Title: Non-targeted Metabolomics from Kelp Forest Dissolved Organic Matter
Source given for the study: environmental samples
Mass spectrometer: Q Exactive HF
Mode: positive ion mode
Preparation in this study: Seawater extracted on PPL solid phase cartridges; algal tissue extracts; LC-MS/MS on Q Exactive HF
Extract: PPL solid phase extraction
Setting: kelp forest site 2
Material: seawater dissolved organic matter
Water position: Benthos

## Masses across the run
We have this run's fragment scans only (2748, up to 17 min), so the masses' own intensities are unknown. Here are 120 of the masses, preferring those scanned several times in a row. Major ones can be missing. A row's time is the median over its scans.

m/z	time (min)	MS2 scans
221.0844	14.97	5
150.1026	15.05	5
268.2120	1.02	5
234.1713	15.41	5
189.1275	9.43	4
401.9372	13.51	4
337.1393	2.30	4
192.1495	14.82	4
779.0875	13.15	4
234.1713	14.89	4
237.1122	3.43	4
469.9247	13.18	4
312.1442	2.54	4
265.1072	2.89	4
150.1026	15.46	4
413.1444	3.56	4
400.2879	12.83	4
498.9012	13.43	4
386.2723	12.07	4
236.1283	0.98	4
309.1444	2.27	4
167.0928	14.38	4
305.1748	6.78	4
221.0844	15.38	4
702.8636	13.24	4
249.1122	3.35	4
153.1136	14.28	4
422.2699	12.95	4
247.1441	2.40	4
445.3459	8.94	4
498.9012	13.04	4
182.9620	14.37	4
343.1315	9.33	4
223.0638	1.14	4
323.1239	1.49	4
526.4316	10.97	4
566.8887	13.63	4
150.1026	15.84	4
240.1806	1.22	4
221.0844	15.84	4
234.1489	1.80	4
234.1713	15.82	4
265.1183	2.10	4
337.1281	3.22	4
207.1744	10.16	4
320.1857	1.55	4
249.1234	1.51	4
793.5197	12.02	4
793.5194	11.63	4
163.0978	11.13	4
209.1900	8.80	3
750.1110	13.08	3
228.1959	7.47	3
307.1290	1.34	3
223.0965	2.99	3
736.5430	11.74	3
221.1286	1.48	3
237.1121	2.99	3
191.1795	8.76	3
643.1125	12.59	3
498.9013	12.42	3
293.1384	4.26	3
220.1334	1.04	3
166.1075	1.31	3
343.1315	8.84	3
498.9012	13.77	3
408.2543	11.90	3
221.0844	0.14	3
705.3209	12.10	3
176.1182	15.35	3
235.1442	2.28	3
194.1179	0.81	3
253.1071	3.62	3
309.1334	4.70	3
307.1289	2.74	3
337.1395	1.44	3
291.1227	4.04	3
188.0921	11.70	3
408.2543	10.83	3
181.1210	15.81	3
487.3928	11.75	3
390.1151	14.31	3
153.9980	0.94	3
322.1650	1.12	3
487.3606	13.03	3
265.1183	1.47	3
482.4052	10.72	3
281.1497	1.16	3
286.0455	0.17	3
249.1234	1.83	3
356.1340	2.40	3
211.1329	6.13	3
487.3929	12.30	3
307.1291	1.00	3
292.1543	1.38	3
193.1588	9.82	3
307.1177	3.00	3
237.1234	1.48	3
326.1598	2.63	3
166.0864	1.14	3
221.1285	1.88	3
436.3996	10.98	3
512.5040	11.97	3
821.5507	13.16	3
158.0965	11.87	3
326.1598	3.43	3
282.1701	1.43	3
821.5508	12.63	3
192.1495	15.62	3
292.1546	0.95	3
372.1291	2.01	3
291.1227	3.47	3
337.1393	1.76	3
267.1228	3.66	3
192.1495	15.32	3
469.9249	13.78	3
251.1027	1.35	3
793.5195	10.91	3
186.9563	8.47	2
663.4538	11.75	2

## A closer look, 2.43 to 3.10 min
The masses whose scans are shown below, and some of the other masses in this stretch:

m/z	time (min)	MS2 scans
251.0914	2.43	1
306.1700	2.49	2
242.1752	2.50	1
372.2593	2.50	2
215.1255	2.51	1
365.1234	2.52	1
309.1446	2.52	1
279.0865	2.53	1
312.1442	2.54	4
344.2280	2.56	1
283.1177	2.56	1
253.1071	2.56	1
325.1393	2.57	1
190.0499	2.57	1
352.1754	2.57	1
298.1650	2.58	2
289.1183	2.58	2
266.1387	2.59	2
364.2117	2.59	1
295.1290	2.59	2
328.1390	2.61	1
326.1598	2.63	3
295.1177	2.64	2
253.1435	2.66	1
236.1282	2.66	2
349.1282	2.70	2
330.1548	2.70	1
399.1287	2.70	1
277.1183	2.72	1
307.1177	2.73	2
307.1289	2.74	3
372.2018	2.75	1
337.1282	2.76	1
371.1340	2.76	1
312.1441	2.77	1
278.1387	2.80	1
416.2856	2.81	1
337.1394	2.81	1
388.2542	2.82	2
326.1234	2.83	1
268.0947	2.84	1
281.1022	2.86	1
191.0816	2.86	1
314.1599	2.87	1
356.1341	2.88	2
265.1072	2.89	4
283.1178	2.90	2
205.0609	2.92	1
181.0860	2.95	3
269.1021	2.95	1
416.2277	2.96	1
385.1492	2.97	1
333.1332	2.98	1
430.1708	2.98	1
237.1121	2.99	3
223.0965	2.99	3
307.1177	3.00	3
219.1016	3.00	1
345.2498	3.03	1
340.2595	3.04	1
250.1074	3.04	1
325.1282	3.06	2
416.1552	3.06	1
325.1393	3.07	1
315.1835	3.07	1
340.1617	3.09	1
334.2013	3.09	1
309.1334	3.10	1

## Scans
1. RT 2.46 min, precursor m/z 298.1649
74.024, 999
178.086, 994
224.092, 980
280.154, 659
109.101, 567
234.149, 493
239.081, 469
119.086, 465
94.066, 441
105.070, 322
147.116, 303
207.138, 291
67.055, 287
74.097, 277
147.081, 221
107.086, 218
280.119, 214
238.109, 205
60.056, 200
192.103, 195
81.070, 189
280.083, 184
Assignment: Likely formula C15H23NO5 ([M+H]+, ion C15H24NO5+). Estimated probability 0.84.
Candidates for C15H23NO5 [M+H]+, with the chance of each:
- CC(=CCC=C(C)C1CNC(C(=O)O)C1CC(=O)O)CO, p=6%
- something else, p=94%
Annotated peaks:
- 67.055: C5H7+
- 74.024: C2H4NO2+
- 74.097: C4H12N+
- 81.070: C6H9+
- 94.066: C6H8N+
- 105.070: C8H9+
- 107.086: C8H11+
- 109.101: C8H13+
- 119.086: C9H11+
- 147.081: C10H11O+
- 147.116: C11H15+
- 178.086: C10H12NO2+
- 192.103: C11H14NO2+
- 207.138: C13H19O2+ loss of C2H5NO3
- 224.092: C11H14NO4+ loss of C4H10O
- 234.149: C14H20NO2+ loss of CH2O2 + H2O
- 238.109: C12H16NO4+ loss of C3H8O
- 280.154: C15H22NO4+ loss of H2O

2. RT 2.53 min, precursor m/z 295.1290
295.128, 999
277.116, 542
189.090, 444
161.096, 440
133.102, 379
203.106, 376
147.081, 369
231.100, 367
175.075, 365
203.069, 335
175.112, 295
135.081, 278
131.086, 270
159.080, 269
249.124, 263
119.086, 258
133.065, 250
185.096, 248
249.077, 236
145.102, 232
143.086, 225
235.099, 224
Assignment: Ion formula C14H19N2O5+; adduct and structure open. This ion alone may not settle the call. Estimated probability 0.97.
Annotated peaks:
- 119.086: C9H11+
- 131.086: C10H11+
- 133.065: C9H9O+
- 133.102: C10H13+
- 135.081: C9H11O+
- 143.086: C11H11+
- 145.102: C11H13+
- 147.081: C10H11O+
- 159.080: C11H11O+
- 161.096: C11H13O+
- 175.075: C11H11O2+
- 175.112: C12H15O+
- 185.096: C13H13O+
- 249.077: C13H13O5+ loss of CH6N2
- 249.124: C13H17N2O3+ loss of CH2O2
- 295.128: C14H19N2O5+ precursor

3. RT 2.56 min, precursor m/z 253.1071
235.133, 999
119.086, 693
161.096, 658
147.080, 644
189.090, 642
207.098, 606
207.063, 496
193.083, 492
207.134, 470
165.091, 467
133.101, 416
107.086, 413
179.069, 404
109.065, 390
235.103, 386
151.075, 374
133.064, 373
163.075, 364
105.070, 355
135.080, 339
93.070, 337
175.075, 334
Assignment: Ion formula C13H17O5+; adduct and structure open. Estimated probability 0.93.
Annotated peaks:
- 93.070: C7H9+
- 105.070: C8H9+
- 107.086: C8H11+
- 109.065: C7H9O+
- 119.086: C9H11+
- 133.101: C10H13+
- 135.080: C9H11O+
- 147.080: C10H11O+
- 151.075: C9H11O2+
- 161.096: C11H13O+ loss of C2H4O4
- 163.075: C10H11O2+ loss of C3H6O3
- 165.091: C10H13O2+ loss of C3H4O3
- 175.075: C11H11O2+ loss of C2H6O3

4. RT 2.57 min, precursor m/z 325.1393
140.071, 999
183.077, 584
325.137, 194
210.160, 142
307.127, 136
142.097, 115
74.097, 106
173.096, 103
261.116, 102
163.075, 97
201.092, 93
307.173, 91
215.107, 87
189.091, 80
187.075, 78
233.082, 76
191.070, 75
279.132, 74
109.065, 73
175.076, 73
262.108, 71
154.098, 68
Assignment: Likely formula C15H20N2O6 ([M+H]+, ion C15H21N2O6+). A better scan would help confirm this. Estimated probability 0.77.
Annotated peaks:
- 74.097: C4H12N+
- 109.065: C7H9O+
- 140.071: C7H10NO2+
- 163.075: C10H11O2+
- 173.096: C12H13O+
- 175.076: C11H11O2+
- 183.077: C8H11N2O3+
- 187.075: C12H11O2+
- 189.091: C12H13O2+
- 191.070: C11H11O3+
- 201.092: C13H13O2+
- 215.107: C14H15O2+
- 233.082: C13H13O4+ loss of C2H8N2O2
- 262.108: C14H16NO4+ loss of CH5NO2
- 325.137: C15H21N2O6+ precursor

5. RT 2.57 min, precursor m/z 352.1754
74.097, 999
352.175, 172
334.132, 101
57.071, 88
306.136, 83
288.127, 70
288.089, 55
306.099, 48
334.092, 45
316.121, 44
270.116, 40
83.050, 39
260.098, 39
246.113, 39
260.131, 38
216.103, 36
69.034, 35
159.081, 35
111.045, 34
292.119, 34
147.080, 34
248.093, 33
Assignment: Best ion formula, uncertain: C18H26NO6+. A better scan would help confirm this. Estimated probability 0.83.
Candidates for C18H25NO6 [M+H]+, with the chance of each:
- Retrorsine, CC=C1CC(C)C(O)(CO)C(=O)OCC2=CCN3CCC(OC1=O)C23, p=8%
- Anacrotine, CC=C1CC(C)C(C)(O)C(=O)OCC2=CCN3CC(O)C(OC1=O)C23, p=6%
- Senecionine N-oxide, CC=C1CC(C)C(C)(O)C(=O)OCC2=CC[N+]3([O-])CCC(OC1=O)C23, p=3%
- CCCN1c2cc(OC)c(OC)cc2C(O)=C(CC(=O)OCC)C1O, p=3%
- something else, p=80%
Annotated peaks:
- 57.071: C4H9+
- 74.097: C4H12N+
- 352.175: C18H26NO6+ precursor

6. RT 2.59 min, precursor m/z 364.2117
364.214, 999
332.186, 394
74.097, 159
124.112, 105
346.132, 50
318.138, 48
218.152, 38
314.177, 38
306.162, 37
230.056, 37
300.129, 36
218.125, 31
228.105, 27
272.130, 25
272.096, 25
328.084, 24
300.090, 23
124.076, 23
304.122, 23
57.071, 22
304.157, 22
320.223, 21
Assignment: Best ion formula, uncertain: C20H30NO5+. Estimated probability 0.75.
Annotated peaks:
- 57.071: C4H9+
- 74.097: C4H12N+
- 124.076: C7H10NO+
- 124.112: C8H14N+
- 314.177: C19H24NO3+
- 320.223: C19H30NO3+ loss of CO2
- 332.186: C19H26NO4+ loss of CH4O
- 364.214: C20H30NO5+ precursor

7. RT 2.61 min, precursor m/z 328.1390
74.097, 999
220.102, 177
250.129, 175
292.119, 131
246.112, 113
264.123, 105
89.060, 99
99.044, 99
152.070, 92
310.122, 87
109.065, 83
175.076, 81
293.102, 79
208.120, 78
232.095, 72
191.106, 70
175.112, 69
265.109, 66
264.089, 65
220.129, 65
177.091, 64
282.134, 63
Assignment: Likely formula C15H21NO7 ([M+H]+, ion C15H22NO7+). Estimated probability 0.72.
Candidates for C15H21NO7 [M+H]+, with the chance of each:
- Sesbanimide A, C=C1COC(O)(C2OCOC(C3CC(=O)NC(=O)C3)C2O)C1C, p=31%
- C=C1CC(C)C(O)(C2OCOC(C3CC(=O)N=C(O)C3)C2O)O1, p=7%
- something else, p=62%
Annotated peaks:
- 74.097: C4H12N+
- 89.060: C4H9O2+
- 99.044: C5H7O2+
- 109.065: C7H9O+
- 152.070: C8H10NO2+
- 175.076: C11H11O2+
- 175.112: C12H15O+
- 177.091: C11H13O2+
- 191.106: C12H15O2+
- 246.112: C14H16NO3+
- 264.123: C14H18NO4+ loss of CH2O2 + H2O
- 282.134: C14H20NO5+ loss of CH2O2
- 292.119: C15H18NO5+ loss of 2 H2O
- 293.102: C15H17O6+ loss of H2O + NH3

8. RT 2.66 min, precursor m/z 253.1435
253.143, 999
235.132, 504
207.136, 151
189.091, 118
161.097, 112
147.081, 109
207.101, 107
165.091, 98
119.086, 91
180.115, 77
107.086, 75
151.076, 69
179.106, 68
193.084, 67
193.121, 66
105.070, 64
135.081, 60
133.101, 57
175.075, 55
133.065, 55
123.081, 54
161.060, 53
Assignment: Likely formula C14H20O4 ([M+H]+, ion C14H21O4+). Estimated probability 0.70.
Annotated peaks:
- 105.070: C8H9+
- 107.086: C8H11+
- 119.086: C9H11+
- 123.081: C8H11O+
- 133.065: C9H9O+
- 133.101: C10H13+
- 135.081: C9H11O+
- 147.081: C10H11O+
- 151.076: C9H11O2+
- 161.097: C11H13O+ loss of C3H8O3
- 165.091: C10H13O2+ loss of C4H8O2
- 175.075: C11H11O2+
- 180.115: C11H16O2+•
- 189.091: C12H13O2+
- 207.101: C12H15O3+ loss of C2H6O
- 253.143: C14H21O4+ precursor

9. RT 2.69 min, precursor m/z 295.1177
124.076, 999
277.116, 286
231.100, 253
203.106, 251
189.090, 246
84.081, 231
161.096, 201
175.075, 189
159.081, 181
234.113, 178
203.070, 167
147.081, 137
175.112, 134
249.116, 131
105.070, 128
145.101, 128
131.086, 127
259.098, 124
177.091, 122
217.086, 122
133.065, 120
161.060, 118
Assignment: Precursor loses C6H10O5 to 133.065. Low-mass fragments fit 161.096 C11H13O+, 147.081 C10H11O+, 145.101 C11H13+, 131.086 C10H11+, 124.076 C7H10NO+, 105.070 C8H9+, 84.081 C5H10N+.

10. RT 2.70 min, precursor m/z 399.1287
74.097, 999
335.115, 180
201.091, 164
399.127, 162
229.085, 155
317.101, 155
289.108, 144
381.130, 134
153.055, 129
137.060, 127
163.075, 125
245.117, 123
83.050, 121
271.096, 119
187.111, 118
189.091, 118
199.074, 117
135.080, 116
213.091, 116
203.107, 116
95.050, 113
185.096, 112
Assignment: Low-mass fragments fit 153.055 C8H9O3+, 135.080 C9H11O+, 95.050 C6H7O+, 83.050 C5H7O+, 74.097 C4H12N+.

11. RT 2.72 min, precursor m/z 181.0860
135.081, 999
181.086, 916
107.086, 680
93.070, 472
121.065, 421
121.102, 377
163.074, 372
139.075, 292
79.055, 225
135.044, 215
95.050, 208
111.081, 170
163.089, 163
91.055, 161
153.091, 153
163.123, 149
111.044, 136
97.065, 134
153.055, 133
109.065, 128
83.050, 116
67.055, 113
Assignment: Ion formula C10H13O3+; adduct and structure open. Estimated probability 1.00.
Annotated peaks:
- 67.055: C5H7+
- 79.055: C6H7+
- 83.050: C5H7O+ loss of C5H6O2
- 91.055: C7H7+ loss of C3H6O3
- 93.070: C7H9+ loss of C3H4O3
- 95.050: C6H7O+ loss of C4H6O2
- 97.065: C6H9O+ loss of C4H4O2
- 107.086: C8H11+ loss of C2H2O3
- 109.065: C7H9O+ loss of C3H4O2
- 111.044: C6H7O2+ loss of C4H6O
- 111.081: C7H11O+ loss of C3H2O2
- 121.065: C8H9O+ loss of C2H4O2
- 135.044: C8H7O2+ loss of C2H6O
- 135.081: C9H11O+ loss of CH2O2
- 139.075: C8H11O2+ loss of C2H2O
- 153.055: C8H9O3+ loss of C2H4
- 153.091: C9H13O2+ loss of CO
- 181.086: C10H13O3+ precursor

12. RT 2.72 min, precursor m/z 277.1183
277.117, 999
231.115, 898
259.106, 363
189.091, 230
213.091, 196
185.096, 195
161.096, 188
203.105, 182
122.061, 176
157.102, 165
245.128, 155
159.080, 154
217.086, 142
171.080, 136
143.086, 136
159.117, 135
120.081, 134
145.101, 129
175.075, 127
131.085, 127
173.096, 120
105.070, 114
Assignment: Low-mass fragments fit 173.096 C12H13O+, 159.117 C12H15+, 145.101 C11H13+, 143.086 C11H11+, 131.085 C10H11+, 122.061 C7H8NO+, 120.081 C8H10N+, 105.070 C8H9+.

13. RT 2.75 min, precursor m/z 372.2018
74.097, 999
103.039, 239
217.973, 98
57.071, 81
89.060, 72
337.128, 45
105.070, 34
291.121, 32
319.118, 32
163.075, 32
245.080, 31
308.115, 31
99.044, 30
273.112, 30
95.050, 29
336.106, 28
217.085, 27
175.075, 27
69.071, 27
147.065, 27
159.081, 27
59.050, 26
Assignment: Best ion formula, uncertain: C18H30NO7+. Estimated probability 0.53.
Annotated peaks:
- 57.071: C4H9+
- 89.060: C4H9O2+
- 103.039: C4H7O3+

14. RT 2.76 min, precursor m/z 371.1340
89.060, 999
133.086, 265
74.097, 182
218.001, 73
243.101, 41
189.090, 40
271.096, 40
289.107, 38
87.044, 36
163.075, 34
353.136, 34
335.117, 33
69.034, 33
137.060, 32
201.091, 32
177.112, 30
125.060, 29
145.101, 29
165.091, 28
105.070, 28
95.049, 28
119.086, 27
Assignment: Best ion formula, uncertain: C17H23O9+. Estimated probability 0.84.
Annotated peaks:
- 89.060: C4H9O2+
- 133.086: C6H13O3+
- 243.101: C15H15O3+

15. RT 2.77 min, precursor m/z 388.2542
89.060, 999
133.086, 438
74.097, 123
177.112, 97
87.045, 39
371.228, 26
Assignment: Octaethylene glycol, OCCOCCOCCOCCOCCOCCOCCOCCO; C16H34O9, [M+NH4]+. No standard was run. Estimated probability 0.91. Class: Organooxygen compounds.
Candidates for C16H34O9 [M+NH4]+, with the chance of each:
- Octaethylene glycol, OCCOCCOCCOCCOCCOCCOCCOCCO, p=91%
- something else, p=9%
Annotated peaks:
- 89.060: C4H9O2+ (*CCOCCO)
- 133.086: C6H13O3+ (*CCOCCOCCO)
- 177.112: C8H17O4+ (*CCOCCOCCOCCO)

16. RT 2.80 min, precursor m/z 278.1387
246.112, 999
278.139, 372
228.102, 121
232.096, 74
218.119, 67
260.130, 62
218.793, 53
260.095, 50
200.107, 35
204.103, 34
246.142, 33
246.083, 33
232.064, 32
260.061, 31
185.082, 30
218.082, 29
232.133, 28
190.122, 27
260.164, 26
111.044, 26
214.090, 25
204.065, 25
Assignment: Likely formula C15H19NO4 ([M+H]+, ion C15H20NO4+). Estimated probability 0.84.
Annotated peaks:
- 218.119: C13H16NO2+ loss of C2H4O2
- 228.102: C14H14NO2+
- 246.112: C14H16NO3+ loss of CH4O
- 278.139: C15H20NO4+ precursor

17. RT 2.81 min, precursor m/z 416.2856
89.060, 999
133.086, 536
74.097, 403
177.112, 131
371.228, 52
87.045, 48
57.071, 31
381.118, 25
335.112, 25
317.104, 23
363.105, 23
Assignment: Best ion formula, uncertain: C18H42NO9+. Estimated probability 0.57.
Annotated peaks:
- 87.045: C4H7O2+
- 89.060: C4H9O2+
- 133.086: C6H13O3+
- 177.112: C8H17O4+
- 371.228: C16H35O9+ loss of C2H7N

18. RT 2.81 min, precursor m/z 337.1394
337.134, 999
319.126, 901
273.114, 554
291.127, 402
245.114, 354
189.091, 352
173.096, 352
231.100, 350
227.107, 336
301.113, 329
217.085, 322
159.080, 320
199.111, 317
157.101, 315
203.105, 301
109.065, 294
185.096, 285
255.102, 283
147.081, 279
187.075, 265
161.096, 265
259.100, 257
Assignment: Low-mass fragments fit 147.081 C10H11O+, 109.065 C7H9O+.

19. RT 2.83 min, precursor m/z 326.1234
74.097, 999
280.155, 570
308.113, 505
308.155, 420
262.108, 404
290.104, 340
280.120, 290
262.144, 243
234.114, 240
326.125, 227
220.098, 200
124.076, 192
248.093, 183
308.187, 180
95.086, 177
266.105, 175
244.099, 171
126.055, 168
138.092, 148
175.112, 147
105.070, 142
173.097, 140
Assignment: Likely formula C15H19NO7 ([M+H]+, ion C15H20NO7+). Estimated probability 0.84.
Annotated peaks:
- 74.097: C4H12N+
- 95.086: C7H11+
- 105.070: C8H9+
- 124.076: C7H10NO+
- 126.055: C6H8NO2+
- 138.092: C8H12NO+
- 173.097: C12H13O+
- 175.112: C12H15O+
- 220.098: C12H14NO3+
- 234.114: C13H16NO3+ loss of C2H4O4
- 248.093: C13H14NO4+ loss of C2H6O3
- 262.108: C14H16NO4+ loss of CH2O2 + H2O
- 290.104: C15H16NO5+ loss of 2 H2O
- 326.125: C15H20NO7+ precursor

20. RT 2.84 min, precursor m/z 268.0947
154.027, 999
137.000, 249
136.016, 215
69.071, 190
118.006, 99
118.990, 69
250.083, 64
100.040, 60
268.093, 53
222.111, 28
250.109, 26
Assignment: Reads as calcium adduct ion (CaC7H20N2O6+). Estimated probability 0.55.

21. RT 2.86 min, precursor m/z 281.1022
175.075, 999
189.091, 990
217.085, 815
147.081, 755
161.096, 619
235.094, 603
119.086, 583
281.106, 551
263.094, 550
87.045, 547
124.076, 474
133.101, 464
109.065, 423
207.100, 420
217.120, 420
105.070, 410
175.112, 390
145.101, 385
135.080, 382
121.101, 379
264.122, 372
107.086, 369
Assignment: Likely formula C14H16O6 ([M+H]+, ion C14H17O6+). Estimated probability 0.86.
Candidates for C14H16O6 [M+H]+, with the chance of each:
- CC12COC(=O)C1(O)C1CC3(CC(=O)O1)C2=CCC3O, p=12%
- CC12OC3(C)C4C(=O)OC1C1(C)OC4(C)C3C(=O)OC21, p=5%
- CC12OC3(C)C4OC(=O)C1C1(C)OC4(C)C3C(=O)OC21, p=5%
- something else, p=78%
Annotated peaks:
- 87.045: C4H7O2+
- 105.070: C8H9+
- 107.086: C8H11+
- 109.065: C7H9O+
- 119.086: C9H11+
- 121.101: C9H13+
- 133.101: C10H13+
- 135.080: C9H11O+
- 145.101: C11H13+
- 147.081: C10H11O+
- 161.096: C11H13O+
- 175.075: C11H11O2+
- 175.112: C12H15O+
- 189.091: C12H13O2+ loss of C2H4O4

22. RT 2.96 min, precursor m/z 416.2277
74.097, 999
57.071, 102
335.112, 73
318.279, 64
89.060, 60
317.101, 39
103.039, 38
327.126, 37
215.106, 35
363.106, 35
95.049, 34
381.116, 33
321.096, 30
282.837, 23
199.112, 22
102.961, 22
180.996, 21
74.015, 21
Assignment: Low-mass fragments fit 89.060 C4H9O2+, 74.097 C4H12N+. Formula candidates: C20H34NO8+, score 0.22.

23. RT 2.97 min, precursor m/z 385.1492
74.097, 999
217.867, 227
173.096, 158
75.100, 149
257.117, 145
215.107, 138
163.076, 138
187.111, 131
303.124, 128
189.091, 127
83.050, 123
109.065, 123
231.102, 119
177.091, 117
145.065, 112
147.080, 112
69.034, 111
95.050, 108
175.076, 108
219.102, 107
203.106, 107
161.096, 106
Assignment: Best ion formula, uncertain: C18H25O9+. This ion alone may not settle the call. Estimated probability 0.82.
Annotated peaks:
- 69.034: C4H5O+
- 83.050: C5H7O+
- 95.050: C6H7O+
- 109.065: C7H9O+
- 145.065: C10H9O+
- 147.080: C10H11O+
- 161.096: C11H13O+
- 163.076: C10H11O2+
- 173.096: C12H13O+
- 175.076: C11H11O2+
- 177.091: C11H13O2+
- 187.111: C13H15O+
- 189.091: C12H13O2+
- 203.106: C13H15O2+
- 215.107: C14H15O2+
- 219.102: C13H15O3+
- 231.102: C14H15O3+
- 303.124: C17H19O5+

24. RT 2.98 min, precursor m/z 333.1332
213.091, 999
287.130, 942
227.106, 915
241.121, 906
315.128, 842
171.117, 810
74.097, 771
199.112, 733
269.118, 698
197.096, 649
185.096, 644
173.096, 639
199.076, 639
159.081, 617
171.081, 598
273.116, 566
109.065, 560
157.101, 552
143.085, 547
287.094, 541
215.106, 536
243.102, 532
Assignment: Likely formula C18H20O6 ([M+H]+, ion C18H21O6+). Estimated probability 0.88.
Annotated peaks:
- 109.065: C7H9O+
- 143.085: C11H11+
- 157.101: C12H13+
- 159.081: C11H11O+
- 171.081: C12H11O+
- 171.117: C13H15+
- 173.096: C12H13O+
- 185.096: C13H13O+
- 197.096: C14H13O+
- 199.076: C13H11O2+
- 199.112: C14H15O+
- 215.106: C14H15O2+
- 243.102: C15H15O3+ loss of C3H6O3
- 269.118: C17H17O3+ loss of CH2O2 + H2O

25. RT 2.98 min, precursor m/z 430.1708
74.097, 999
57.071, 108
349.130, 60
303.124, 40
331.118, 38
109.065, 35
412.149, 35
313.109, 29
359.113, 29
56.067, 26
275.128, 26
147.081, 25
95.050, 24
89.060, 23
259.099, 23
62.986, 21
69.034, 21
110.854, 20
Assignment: Best ion formula, uncertain: C19H28NO10+. Estimated probability 0.50.
Annotated peaks:
- 57.071: C4H9+
- 349.130: C18H21O7+

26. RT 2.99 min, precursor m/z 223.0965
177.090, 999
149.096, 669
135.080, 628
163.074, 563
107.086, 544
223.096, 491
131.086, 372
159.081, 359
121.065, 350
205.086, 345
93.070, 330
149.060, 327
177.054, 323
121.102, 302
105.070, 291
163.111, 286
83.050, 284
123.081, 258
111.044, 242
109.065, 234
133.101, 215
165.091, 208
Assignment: Ion formula C12H15O4+; adduct and structure open. Estimated probability 1.00.
Annotated peaks:
- 83.050: C5H7O+
- 93.070: C7H9+
- 105.070: C8H9+
- 107.086: C8H11+
- 109.065: C7H9O+
- 111.044: C6H7O2+
- 121.065: C8H9O+
- 121.102: C9H13+
- 123.081: C8H11O+
- 131.086: C10H11+ loss of C2H4O4
- 133.101: C10H13+ loss of C2H2O4
- 135.080: C9H11O+ loss of C3H4O3
- 149.060: C9H9O2+ loss of C3H6O2
- 149.096: C10H13O+ loss of C2H2O3
- 159.081: C11H11O+ loss of CH2O2 + H2O
- 165.091: C10H13O2+ loss of C2H2O2
- 177.054: C10H9O3+ loss of C2H6O
- 205.086: C12H13O3+ loss of H2O
- 223.096: C12H15O4+ precursor

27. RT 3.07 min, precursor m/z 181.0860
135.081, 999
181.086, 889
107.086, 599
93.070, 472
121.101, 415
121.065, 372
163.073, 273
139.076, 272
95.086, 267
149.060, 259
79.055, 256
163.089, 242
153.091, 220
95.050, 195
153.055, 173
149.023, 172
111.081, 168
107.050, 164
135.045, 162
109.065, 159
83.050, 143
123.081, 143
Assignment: Ion formula C10H13O3+; adduct and structure open. Estimated probability 1.00.
Annotated peaks:
- 79.055: C6H7+
- 83.050: C5H7O+ loss of C5H6O2
- 93.070: C7H9+ loss of C3H4O3
- 95.050: C6H7O+ loss of C4H6O2
- 95.086: C7H11+ loss of C3H2O3
- 107.050: C7H7O+ loss of C3H6O2
- 107.086: C8H11+ loss of C2H2O3
- 109.065: C7H9O+ loss of C3H4O2
- 111.081: C7H11O+ loss of C3H2O2
- 121.065: C8H9O+ loss of C2H4O2
- 123.081: C8H11O+ loss of C2H2O2
- 135.045: C8H7O2+ loss of C2H6O
- 135.081: C9H11O+ loss of CH2O2
- 139.076: C8H11O2+ loss of C2H2O
- 149.060: C9H9O2+ loss of CH4O
- 153.055: C8H9O3+ loss of C2H4
- 153.091: C9H13O2+ loss of CO
- 181.086: C10H13O3+ precursor

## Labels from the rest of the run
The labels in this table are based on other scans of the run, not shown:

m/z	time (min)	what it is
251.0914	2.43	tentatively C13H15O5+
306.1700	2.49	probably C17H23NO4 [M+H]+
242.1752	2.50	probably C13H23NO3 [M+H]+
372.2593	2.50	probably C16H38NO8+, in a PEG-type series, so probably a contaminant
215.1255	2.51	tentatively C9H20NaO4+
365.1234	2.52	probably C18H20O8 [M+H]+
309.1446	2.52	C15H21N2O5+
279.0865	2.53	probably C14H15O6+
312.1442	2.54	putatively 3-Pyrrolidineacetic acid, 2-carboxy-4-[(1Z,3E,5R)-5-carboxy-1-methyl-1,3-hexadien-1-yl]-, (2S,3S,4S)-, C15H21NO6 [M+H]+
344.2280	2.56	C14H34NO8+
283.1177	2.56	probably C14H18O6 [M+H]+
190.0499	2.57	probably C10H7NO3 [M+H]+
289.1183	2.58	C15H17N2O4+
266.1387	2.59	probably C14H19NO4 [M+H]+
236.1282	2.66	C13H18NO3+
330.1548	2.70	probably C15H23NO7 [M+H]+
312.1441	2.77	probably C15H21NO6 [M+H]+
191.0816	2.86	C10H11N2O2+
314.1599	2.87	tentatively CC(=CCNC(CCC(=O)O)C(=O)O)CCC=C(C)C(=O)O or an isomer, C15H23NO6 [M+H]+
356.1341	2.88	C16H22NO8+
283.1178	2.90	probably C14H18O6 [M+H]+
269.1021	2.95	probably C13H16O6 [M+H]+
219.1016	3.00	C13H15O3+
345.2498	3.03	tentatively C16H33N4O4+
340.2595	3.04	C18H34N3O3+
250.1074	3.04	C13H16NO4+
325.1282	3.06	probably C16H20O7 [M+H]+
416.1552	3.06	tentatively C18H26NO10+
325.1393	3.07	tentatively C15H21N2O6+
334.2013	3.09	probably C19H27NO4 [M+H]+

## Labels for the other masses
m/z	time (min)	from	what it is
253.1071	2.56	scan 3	C13H17O5+
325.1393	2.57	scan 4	probably C15H20N2O6 [M+H]+
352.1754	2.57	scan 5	tentatively C18H26NO6+
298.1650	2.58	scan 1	probably C15H23NO5 [M+H]+
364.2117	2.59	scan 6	tentatively C20H30NO5+
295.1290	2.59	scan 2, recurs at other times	probably C14H19N2O5+ (perhaps background, or a peak's tail)
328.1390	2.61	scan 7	probably C15H21NO7 [M+H]+
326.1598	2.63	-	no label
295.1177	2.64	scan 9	no label
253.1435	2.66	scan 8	probably C14H20O4 [M+H]+
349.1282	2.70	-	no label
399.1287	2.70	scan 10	no label
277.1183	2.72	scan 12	no label
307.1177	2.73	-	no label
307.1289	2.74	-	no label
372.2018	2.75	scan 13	tentatively C18H30NO7+
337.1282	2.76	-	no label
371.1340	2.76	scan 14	tentatively C17H23O9+
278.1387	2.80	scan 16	probably C15H19NO4 [M+H]+
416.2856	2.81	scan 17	tentatively C18H42NO9+, in a PEG-type series, so probably a contaminant
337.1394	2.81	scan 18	no label
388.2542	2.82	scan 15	Octaethylene glycol, C16H34O9 [M+NH4]+, usually a lab contaminant
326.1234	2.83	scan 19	probably C15H19NO7 [M+H]+
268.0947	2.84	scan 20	probably a calcium adduct ion
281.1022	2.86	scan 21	probably C14H16O6 [M+H]+
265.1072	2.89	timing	probably [M+H-H2O]+ of the molecule that gives 283.1178 (C14H18O6)
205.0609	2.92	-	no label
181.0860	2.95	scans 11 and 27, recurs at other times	C10H13O3+ (perhaps background, or a peak's tail)
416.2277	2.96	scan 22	no label
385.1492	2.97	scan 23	tentatively C18H25O9+
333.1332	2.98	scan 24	probably C18H20O6 [M+H]+
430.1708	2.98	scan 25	tentatively C19H28NO10+
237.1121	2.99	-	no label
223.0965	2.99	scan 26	C12H15O4+
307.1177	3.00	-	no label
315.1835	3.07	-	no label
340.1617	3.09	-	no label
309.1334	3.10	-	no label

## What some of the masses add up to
- At 2.90 min, 2 masses probably come from one molecule, C14H18O6: 283.1178 [M+H]+ and 265.1072 [M+H-H2O]+.